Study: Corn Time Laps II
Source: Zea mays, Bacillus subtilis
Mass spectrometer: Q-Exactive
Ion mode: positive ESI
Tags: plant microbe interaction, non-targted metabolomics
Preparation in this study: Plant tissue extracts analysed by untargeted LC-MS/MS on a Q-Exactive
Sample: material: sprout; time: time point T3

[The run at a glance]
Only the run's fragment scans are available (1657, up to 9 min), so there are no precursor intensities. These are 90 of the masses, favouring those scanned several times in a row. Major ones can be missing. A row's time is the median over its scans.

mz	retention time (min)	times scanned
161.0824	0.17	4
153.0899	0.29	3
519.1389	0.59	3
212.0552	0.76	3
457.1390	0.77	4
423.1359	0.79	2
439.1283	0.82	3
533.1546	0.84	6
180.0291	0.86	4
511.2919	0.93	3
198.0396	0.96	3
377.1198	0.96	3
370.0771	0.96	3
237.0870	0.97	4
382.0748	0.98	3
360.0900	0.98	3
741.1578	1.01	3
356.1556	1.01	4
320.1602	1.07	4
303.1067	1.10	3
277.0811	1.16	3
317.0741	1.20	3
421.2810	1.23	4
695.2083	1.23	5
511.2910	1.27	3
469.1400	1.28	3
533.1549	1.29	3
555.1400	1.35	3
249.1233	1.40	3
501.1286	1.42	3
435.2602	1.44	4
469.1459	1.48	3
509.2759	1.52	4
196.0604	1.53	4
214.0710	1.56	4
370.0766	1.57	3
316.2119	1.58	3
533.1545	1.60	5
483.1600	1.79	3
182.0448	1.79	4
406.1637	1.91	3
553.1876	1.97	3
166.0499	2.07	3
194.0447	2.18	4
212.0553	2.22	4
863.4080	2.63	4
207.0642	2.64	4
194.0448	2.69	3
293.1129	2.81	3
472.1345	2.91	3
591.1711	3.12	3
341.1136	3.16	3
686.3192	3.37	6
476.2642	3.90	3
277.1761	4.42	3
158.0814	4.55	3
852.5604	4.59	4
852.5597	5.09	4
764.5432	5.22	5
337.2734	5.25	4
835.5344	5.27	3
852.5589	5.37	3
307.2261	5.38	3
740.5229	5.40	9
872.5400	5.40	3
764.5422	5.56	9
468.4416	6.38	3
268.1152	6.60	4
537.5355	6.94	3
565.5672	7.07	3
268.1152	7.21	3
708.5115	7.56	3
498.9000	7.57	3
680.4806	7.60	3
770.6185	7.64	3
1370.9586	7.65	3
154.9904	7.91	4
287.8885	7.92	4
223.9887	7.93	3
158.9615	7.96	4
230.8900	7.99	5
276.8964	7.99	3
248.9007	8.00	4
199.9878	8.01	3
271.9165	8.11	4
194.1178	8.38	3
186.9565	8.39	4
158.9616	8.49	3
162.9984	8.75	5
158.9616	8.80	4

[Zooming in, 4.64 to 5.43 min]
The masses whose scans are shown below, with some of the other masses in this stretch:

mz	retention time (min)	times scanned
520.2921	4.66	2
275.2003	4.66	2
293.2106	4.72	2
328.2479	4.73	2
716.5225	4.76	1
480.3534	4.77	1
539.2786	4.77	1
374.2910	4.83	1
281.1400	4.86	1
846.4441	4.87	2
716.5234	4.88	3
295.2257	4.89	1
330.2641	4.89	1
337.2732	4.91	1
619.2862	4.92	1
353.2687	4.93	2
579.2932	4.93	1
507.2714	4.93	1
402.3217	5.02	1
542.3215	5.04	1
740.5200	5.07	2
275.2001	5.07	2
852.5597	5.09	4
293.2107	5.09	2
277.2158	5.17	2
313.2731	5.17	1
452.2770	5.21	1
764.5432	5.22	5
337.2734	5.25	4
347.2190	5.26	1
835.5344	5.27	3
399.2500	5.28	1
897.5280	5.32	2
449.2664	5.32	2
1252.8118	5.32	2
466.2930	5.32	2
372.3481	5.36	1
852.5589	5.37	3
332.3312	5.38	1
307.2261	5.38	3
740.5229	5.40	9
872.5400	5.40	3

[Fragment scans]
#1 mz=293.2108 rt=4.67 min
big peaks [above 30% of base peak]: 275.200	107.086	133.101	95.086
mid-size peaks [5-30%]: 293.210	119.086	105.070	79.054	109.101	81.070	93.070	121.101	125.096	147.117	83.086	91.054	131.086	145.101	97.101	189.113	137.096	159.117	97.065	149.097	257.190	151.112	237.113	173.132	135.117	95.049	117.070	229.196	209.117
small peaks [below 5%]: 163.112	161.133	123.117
Composition C18H29O3+; not identified further. Estimated probability 1.00. Likely class: Fatty Acyls.

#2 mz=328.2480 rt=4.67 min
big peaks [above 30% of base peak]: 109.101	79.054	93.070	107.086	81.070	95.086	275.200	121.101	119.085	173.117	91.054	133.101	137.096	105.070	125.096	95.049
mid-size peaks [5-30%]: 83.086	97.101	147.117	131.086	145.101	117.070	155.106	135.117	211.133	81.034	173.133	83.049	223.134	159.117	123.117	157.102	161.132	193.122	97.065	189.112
Composition C18H34NO4+; not identified further. Estimated probability 1.00.

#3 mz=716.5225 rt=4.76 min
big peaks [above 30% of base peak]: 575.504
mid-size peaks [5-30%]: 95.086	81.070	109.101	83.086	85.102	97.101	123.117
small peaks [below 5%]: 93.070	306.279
phosphatidylethanolamine; PE 34:2; C39H74NO8P; [M+H]+. Only the total of carbons and double bonds is known.

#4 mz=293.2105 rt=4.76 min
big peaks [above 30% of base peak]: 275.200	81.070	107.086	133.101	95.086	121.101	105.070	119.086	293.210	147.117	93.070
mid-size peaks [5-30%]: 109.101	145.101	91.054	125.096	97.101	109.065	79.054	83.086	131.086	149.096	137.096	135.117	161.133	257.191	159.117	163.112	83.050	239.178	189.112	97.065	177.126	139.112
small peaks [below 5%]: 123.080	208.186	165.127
Composition C18H29O3+; not identified further. Estimated probability 0.99.
Possible structures for C18H28O3 [M+H]+ (probability): FA 18:4+1O, CCC=CCC1C(=O)C=CC1CCCCCCCC(=O)O (0.07) | other (0.93)

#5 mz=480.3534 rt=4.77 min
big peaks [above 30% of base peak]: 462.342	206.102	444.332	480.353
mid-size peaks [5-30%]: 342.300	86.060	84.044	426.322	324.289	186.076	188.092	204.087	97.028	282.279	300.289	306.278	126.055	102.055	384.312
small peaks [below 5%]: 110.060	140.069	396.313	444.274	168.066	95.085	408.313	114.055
C24H50NO8+; most likely C24H49NO8 as [M+H]+. No structure assigned. Estimated probability 0.98.

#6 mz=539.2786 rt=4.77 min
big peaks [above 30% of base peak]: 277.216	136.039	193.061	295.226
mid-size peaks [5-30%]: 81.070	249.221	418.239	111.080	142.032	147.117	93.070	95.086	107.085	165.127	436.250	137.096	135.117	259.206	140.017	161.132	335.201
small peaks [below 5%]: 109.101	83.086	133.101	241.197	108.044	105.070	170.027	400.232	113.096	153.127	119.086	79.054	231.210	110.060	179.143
By mass alone: 147.117 C11H15+, 107.085 C8H11+, 95.086 C7H11+, 93.070 C7H9+, 81.070 C6H9+. Candidate ion formulas, none certain: C27H43N2O7S+, score 0.49.

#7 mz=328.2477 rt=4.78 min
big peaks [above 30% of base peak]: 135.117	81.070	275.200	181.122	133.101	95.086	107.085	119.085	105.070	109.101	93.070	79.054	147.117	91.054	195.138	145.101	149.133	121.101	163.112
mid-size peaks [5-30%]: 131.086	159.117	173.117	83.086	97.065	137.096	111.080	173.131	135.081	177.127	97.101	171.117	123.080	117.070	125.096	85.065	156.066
Composition C18H34NO4+; not identified further. Estimated probability 1.00.

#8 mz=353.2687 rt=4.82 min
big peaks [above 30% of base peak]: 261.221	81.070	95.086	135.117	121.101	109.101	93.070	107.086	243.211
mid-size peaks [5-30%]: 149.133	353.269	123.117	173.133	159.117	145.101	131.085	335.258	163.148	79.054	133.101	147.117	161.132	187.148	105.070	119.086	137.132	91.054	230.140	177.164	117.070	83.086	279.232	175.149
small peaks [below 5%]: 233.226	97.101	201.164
Composition C21H37O4+; not identified further. Estimated probability 1.00. Likely class: Fatty Acyls.

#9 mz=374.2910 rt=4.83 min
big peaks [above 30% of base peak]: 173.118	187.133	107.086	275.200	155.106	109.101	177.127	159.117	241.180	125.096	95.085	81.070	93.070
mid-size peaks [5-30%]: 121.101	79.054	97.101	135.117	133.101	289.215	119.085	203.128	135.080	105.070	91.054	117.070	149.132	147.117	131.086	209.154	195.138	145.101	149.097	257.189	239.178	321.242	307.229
C20H40NO5+; most likely C20H36O5 as [M+NH4]+. No structure assigned. Estimated probability 0.94.

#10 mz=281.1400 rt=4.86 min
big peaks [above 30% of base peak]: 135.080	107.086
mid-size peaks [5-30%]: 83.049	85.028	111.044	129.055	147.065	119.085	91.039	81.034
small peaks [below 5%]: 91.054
Composition C15H21O5+; not identified further. Estimated probability 0.99.
Possible structures for C15H22O6 [M+H-H2O]+ (probability): Cc1ccc(C2OC(CO)C(O)C(C(O)CO)O2)cc1C (0.09) | Cc1ccc(C2OCC(O)C(C(O)C(O)CO)O2)c(C)c1 (0.05) | other (0.86)

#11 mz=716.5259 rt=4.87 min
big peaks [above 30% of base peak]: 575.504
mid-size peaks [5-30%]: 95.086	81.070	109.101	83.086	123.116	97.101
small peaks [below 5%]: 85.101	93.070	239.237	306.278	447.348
PE 34:2, C39H74NO8P, [M+H]+; phosphatidylethanolamine by its class-specific fragments.

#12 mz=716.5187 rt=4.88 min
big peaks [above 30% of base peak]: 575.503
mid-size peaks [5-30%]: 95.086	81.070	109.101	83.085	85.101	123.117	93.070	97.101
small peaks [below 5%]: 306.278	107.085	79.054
phosphatidylethanolamine; PE 34:2; C39H74NO8P; [M+H]+.

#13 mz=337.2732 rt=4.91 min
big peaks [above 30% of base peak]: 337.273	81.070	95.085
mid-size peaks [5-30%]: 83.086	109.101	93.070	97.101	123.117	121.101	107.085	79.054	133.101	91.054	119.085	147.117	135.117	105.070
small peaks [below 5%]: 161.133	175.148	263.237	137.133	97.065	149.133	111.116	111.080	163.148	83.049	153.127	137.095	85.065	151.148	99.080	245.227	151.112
Composition C21H37O3+; not identified further. Estimated probability 1.00.

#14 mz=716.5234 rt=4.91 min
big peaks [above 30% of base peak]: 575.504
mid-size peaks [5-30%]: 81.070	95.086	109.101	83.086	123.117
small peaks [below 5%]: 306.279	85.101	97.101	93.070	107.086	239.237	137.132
PE 34:2, C39H74NO8P, [M+H]+; phosphatidylethanolamine by its class-specific fragments.

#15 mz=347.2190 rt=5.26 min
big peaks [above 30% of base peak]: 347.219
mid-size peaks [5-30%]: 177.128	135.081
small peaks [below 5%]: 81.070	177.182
C19H32NaO4+; most likely C19H32O4 as [M+Na]+. No structure assigned. This ion alone may not settle the call. Estimated probability 0.83.

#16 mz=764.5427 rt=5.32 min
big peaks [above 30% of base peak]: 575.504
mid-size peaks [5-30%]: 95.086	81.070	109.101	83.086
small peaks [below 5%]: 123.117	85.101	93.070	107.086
phosphatidylglycerol (or its isomer BMP); PG 34:2; C40H75O10P; [M+NH4]+. Only the total of carbons and double bonds is known.

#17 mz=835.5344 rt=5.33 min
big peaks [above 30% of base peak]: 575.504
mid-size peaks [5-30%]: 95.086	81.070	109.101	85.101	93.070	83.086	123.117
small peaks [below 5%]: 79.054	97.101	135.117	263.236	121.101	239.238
C43H80O13P+; most likely C43H79O13P as [M+H]+. No structure assigned. Estimated probability 0.99. Likely class: Glycerophospholipids.

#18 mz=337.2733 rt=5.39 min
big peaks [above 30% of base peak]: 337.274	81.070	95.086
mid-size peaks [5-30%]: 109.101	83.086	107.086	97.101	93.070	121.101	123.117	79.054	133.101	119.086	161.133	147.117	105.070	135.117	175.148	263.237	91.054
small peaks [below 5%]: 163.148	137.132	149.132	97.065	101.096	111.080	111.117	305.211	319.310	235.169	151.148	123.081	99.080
Composition C21H37O3+; not identified further. Estimated probability 1.00.

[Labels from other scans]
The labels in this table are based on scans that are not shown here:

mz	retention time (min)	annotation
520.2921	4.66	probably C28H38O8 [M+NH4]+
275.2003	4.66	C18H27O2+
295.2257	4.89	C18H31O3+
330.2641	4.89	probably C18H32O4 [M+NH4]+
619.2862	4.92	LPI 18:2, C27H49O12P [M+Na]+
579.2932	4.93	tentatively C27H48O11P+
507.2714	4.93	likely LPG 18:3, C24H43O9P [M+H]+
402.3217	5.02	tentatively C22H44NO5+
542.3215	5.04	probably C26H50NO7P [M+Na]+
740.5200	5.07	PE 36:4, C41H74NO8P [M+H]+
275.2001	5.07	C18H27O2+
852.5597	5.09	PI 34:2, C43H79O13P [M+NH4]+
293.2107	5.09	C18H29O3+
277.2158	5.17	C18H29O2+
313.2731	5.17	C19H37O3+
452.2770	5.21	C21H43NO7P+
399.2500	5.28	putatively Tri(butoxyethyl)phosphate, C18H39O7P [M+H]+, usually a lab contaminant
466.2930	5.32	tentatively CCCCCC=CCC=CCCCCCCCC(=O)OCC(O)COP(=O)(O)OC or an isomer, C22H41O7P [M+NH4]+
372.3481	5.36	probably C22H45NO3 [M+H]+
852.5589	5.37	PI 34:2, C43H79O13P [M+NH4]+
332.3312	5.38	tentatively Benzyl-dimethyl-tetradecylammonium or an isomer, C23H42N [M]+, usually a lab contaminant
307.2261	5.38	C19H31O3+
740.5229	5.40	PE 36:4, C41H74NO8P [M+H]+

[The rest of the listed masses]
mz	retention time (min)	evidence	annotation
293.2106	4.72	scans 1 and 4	C18H29O3+
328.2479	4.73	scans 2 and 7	C18H34NO4+
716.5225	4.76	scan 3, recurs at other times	PE 34:2, C39H74NO8P [M+H]+ (perhaps background, or a peak's tail)
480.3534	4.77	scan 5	probably C24H49NO8 [M+H]+
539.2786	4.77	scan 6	unknown
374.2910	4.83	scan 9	probably C20H36O5 [M+NH4]+
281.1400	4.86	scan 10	C15H21O5+
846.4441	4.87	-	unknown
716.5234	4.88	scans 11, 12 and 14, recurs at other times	PE 34:2, C39H74NO8P [M+H]+ (perhaps background, or a peak's tail)
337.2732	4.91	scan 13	C21H37O3+
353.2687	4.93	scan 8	C21H37O4+
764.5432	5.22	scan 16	PG 34:2 or its isomer BMP, C40H75O10P [M+NH4]+
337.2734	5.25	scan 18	C21H37O3+
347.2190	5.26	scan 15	probably C19H32O4 [M+Na]+
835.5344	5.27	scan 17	probably C43H79O13P [M+H]+
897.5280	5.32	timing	probably [2M+H]+ of the molecule that gives 466.2930 (tentatively CCCCCC=CCC=CCCCCCCCC(=O)OCC(O)COP(=O)(O)OC or an isomer)
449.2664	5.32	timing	probably [M+H]+ of the molecule that gives 466.2930 (tentatively CCCCCC=CCC=CCCCCCCCC(=O)OCC(O)COP(=O)(O)OC or an isomer)
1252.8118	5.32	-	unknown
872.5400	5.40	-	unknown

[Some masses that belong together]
- At 5.32 min, 3 masses probably come from one molecule, tentatively CCCCCC=CCC=CCCCCCCCC(=O)OCC(O)COP(=O)(O)OC or an isomer (C22H41O7P): 466.2930 [M+NH4]+, 449.2664 [M+H]+ and 897.5280 [2M+H]+.